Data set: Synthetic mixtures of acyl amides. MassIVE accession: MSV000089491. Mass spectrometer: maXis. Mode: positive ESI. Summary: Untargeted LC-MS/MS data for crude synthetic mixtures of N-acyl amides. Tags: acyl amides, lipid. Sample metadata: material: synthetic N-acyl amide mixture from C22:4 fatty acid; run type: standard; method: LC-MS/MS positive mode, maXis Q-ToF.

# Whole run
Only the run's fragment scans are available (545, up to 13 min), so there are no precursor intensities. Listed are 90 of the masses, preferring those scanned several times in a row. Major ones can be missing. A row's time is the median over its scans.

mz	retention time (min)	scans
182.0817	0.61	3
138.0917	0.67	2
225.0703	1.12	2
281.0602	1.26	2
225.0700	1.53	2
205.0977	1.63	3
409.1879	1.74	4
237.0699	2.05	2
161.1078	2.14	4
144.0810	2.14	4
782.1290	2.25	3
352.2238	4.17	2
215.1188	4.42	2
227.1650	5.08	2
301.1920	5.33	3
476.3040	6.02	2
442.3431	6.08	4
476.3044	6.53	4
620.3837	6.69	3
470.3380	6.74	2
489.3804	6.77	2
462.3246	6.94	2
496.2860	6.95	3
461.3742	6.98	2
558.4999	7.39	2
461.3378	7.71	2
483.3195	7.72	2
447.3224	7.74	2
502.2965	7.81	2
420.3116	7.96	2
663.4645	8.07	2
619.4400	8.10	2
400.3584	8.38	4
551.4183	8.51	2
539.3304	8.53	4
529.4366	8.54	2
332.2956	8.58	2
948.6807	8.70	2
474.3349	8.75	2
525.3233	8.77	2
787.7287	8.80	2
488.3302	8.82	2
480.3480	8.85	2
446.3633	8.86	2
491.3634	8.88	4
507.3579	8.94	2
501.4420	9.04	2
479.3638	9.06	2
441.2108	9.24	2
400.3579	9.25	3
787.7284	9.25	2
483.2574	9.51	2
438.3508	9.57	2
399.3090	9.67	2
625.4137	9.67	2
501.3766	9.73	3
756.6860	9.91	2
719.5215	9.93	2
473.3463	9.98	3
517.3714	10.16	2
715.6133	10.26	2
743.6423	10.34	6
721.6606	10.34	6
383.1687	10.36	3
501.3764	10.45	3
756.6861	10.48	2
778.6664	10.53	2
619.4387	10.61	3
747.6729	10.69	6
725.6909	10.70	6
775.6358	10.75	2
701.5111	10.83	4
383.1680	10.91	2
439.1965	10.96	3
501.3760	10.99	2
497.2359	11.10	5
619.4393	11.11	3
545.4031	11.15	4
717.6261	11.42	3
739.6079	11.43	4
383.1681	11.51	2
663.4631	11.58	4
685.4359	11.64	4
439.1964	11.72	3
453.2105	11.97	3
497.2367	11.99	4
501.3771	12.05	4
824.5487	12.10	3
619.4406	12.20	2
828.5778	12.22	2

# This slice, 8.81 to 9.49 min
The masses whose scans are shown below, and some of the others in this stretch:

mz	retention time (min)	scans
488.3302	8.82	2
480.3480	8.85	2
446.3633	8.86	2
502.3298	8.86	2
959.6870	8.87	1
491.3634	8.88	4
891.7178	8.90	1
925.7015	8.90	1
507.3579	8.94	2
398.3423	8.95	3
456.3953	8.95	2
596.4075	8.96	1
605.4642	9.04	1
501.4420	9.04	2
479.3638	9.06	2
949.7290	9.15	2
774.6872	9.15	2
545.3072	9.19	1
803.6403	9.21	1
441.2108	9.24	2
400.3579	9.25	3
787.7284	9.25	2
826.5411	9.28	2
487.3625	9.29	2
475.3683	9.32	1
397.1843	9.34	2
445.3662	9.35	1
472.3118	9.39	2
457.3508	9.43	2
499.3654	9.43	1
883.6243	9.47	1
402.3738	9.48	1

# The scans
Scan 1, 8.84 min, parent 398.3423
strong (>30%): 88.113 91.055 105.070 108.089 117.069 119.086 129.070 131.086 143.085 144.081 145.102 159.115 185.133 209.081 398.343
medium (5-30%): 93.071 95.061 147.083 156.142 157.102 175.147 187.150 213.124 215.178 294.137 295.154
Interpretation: Likely amylamine-C22:6, CCC=CCC=CCC=CCC=CCC=CCC=CCCC(=O)NCCCCC or a close isomer (C27H43NO, [M+H]+). Confidence 0.71.
Peak formulas, by exact mass: 398.343 = C27H44NO+ precursor; 185.133 = C14H17+; 157.102 = C12H13+; 145.102 = C11H13+; 144.081 = C10H10N+; 143.085 = C11H11+; 131.086 = C10H11+; 129.070 = C10H9+; 119.086 = C9H11+; 105.070 = C8H9+; 91.055 = C7H7+

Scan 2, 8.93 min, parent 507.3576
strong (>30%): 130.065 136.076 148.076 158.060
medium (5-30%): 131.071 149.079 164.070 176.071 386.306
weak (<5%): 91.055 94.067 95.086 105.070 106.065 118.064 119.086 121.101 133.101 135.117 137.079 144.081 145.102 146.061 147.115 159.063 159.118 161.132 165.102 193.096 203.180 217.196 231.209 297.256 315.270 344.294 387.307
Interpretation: Small ions: 136.076 C8H10NO+, 130.065 C9H8N+. Often a marker: 136.076 (tyrosine immonium), 130.065 (indole methylene); isomers are possible.

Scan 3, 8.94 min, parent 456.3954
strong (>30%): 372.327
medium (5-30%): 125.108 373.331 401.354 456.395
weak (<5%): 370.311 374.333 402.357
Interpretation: Candidate ion formulas, none certain: C29H50N3O+, score 0.82. If right, neutral C29H49N3O, [M+H]+. Under C29H50N3O+: fragment formulas: 401.354 C26H45N2O+, 372.327 C25H42NO+, 125.108 C7H13N2+.

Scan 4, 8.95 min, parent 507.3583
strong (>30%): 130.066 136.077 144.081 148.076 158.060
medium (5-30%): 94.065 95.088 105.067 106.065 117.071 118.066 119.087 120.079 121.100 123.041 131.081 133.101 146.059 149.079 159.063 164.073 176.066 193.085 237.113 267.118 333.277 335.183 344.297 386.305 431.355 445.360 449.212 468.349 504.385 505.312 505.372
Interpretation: Small ions: 144.081 C10H10N+, 133.101 C10H13+, 130.066 C9H8N+, 118.066 C8H8N+, 106.065 C7H8N+. Often a marker: 130.066 (indole methylene); isomers are possible.

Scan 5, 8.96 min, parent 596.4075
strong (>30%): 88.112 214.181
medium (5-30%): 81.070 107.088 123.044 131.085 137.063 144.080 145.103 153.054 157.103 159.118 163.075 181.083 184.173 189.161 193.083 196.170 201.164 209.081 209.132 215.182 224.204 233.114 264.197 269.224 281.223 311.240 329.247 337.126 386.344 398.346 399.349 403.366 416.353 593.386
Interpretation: Small ions: 159.118 C12H15+, 131.085 C10H11+, 88.112 C5H14N+, 81.070 C6H9+.

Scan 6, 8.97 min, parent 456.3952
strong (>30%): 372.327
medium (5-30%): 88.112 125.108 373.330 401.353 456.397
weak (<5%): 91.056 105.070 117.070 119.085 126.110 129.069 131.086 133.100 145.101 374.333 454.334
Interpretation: Small ions: 125.108 C7H13N2+, 88.112 C5H14N+. Candidate ion formulas, none certain: C29H50N3O+, score 0.36.

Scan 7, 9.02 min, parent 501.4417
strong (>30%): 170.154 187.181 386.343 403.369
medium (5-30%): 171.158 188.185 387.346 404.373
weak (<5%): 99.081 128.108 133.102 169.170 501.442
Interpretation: Candidate ion formulas, none certain: C32H57N2O2+, score 0.56. If right, neutral C32H56N2O2, [M+H]+. Under C32H57N2O2+: assigned product ions: 403.369 C26H47N2O+, 386.343 C26H44NO+, 187.181 C10H23N2O+, 170.154 C10H20NO+, 99.081 C6H11O+.

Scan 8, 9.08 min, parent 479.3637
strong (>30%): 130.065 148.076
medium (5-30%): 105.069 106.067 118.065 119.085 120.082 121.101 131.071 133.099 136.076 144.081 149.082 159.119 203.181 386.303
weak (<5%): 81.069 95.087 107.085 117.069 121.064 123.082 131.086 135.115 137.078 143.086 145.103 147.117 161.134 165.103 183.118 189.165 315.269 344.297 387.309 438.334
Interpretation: Small ions: 144.081 C10H10N+, 130.065 C9H8N+, 121.101 C9H13+, 119.085 C9H11+, 118.065 C8H8N+. Often a marker: 130.065 (indole methylene); isomers are possible.

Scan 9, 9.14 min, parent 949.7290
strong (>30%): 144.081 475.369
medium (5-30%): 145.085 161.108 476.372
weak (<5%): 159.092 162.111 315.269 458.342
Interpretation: Ion formula probably C64H93N4O2+. Confidence 0.56.
Peak formulas, by exact mass: 475.369 = C32H47N2O+; 458.342 = C32H44NO+; 315.269 = C22H35O+; 161.108 = C10H13N2+; 144.081 = C10H10N+

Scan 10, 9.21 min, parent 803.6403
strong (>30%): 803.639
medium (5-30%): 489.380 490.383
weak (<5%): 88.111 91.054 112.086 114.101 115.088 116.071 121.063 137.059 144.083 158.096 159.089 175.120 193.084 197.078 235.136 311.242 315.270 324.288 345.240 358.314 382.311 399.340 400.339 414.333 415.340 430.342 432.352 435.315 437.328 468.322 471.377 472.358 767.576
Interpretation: Small ions: 116.071 C5H10NO2+, 91.054 C7H7+.

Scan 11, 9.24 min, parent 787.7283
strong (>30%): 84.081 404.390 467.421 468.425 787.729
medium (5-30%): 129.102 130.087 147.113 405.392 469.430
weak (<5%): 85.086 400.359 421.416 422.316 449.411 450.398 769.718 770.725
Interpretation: Small ions: 147.113 C6H15N2O2+, 130.087 C6H12NO2+, 129.102 C6H13N2O+, 84.081 C5H10N+. Often a marker: 84.081 (lysine or pipecolate immonium); isomers are possible.

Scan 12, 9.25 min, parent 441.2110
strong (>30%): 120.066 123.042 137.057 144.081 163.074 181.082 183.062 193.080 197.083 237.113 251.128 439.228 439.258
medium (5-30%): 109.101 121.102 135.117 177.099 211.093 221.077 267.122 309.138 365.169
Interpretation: Small ions: 144.081 C10H10N+, 135.117 C10H15+, 121.102 C9H13+, 120.066 C4H10NO3+, 109.101 C8H13+.

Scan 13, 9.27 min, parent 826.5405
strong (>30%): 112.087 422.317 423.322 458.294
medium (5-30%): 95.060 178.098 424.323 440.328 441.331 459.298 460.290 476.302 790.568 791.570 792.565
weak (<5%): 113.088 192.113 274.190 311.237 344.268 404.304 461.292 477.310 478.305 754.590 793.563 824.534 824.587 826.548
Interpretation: Small ions: 112.087 C5H10N3+, 95.060 C5H7N2+.

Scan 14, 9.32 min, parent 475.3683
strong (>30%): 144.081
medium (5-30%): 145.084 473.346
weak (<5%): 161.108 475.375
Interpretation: C32H47N2O+; most likely C32H46N2O as [M+H]+. No structure assigned. Confidence 0.85. Likely class: Indoles and derivatives.
Peak formulas, by exact mass: 475.375 = C32H47N2O+ precursor; 144.081 = C10H10N+

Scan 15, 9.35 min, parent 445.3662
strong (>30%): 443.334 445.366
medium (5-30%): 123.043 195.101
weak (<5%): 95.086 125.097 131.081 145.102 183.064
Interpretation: Ion formula probably C27H50NaO3+. Another ion of the same compound would help confirm this.

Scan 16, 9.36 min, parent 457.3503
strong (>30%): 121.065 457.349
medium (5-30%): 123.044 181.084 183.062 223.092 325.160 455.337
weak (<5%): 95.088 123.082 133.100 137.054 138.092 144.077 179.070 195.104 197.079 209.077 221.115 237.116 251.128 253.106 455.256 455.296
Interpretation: Small ions: 144.077 C5H10N3O2+, 138.092 C8H12NO+.

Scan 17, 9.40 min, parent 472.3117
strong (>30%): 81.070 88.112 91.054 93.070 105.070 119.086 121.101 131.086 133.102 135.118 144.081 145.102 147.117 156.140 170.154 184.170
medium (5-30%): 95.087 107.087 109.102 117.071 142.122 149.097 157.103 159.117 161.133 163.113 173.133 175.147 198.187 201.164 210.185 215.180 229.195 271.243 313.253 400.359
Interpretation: Ion formula probably C21H46NO10+. This spectrum alone may not be enough to confirm it. Confidence 0.59.
Peak formulas, by exact mass: 229.195 = C17H25+; 215.180 = C16H23+; 210.185 = C13H24NO+; 201.164 = C15H21+; 198.187 = C12H24NO+; 184.170 = C11H22NO+; 173.133 = C13H17+; 170.154 = C10H20NO+; 163.113 = C11H15O+; 161.133 = C12H17+; 159.117 = C12H15+; 157.103 = C12H13+; 149.097 = C10H13O+; 147.117 = C11H15+; 145.102 = C11H13+; 135.118 = C10H15+; 133.102 = C10H13+; 131.086 = C10H11+; 121.101 = C9H13+; 119.086 = C9H11+; 117.071 = C9H9+; 109.102 = C8H13+; 105.070 = C8H9+; 95.087 = C7H11+; 93.070 = C7H9+; 91.054 = C7H7+; 81.070 = C6H9+

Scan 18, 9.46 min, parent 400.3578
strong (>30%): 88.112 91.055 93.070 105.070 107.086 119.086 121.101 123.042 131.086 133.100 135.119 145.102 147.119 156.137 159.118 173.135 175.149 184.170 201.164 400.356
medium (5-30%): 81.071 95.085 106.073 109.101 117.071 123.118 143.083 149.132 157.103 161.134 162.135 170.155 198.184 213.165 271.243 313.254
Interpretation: Likely amylamine-C22:5, CCC=CCC=CCC=CCC=CCC=CCCCCCC(=O)NCCCCC or a close isomer (C27H45NO, [M+H]+). Confidence 0.86.
Peak formulas, by exact mass: 400.356 = C27H46NO+ precursor; 313.254 = C22H33O+; 271.243 = C20H31+; 213.165 = C16H21+; 201.164 = C15H21+; 184.170 = C11H22NO+; 175.149 = C13H19+; 170.155 = C10H20NO+; 161.134 = C12H17+; 159.118 = C12H15+; 145.102 = C11H13+; 131.086 = C10H11+; 123.118 = C9H15+; 121.101 = C9H13+; 119.086 = C9H11+; 109.101 = C8H13+; 107.086 = C8H11+; 105.070 = C8H9+; 95.085 = C7H11+; 93.070 = C7H9+; 91.055 = C7H7+; 88.112 = C5H14N+; 81.071 = C6H9+
Ranked candidates for C27H45NO [M+H]+: amylamine-C22:5, CCC=CCC=CCC=CCC=CCC=CCCCCCC(=O)NCCCCC 0.25; none of these 0.75

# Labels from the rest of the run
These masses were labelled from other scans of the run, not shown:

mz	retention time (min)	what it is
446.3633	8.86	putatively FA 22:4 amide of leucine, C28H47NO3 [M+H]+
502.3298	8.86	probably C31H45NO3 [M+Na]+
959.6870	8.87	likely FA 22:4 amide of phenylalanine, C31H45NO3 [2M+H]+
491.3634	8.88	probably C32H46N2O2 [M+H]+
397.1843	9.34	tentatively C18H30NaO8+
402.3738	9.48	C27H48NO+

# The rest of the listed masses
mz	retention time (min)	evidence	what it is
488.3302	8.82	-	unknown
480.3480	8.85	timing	probably [M+H]+ of the molecule that gives 959.6870 (likely FA 22:4 amide of phenylalanine)
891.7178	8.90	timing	probably [2M+H]+ of the molecule that gives 446.3633 (putatively FA 22:4 amide of leucine)
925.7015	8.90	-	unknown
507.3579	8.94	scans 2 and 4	unknown
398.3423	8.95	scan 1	likely amylamine-C22:6 or an isomer, C27H43NO [M+H]+
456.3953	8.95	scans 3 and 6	unknown
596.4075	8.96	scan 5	unknown
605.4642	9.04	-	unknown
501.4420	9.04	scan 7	unknown
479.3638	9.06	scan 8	unknown
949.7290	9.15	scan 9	tentatively C64H93N4O2+
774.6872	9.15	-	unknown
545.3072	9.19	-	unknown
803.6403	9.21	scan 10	unknown
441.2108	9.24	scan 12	unknown
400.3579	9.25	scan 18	likely amylamine-C22:5 or an isomer, C27H45NO [M+H]+
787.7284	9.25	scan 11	unknown
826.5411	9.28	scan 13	unknown
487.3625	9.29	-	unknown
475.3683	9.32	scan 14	probably C32H46N2O [M+H]+
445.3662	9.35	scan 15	tentatively C27H50NaO3+
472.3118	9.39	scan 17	tentatively C21H46NO10+
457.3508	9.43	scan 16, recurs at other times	unknown (perhaps background, or a peak's tail)
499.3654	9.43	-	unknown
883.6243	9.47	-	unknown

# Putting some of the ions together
- At 8.86 min, 2 masses probably come from one molecule, putatively FA 22:4 amide of leucine (C28H47NO3): 446.3633 [M+H]+ and 891.7178 [2M+H]+.
- At 8.87 min, 2 masses probably come from one molecule, likely FA 22:4 amide of phenylalanine (C31H45NO3): 959.6870 [2M+H]+ and 480.3480 [M+H]+.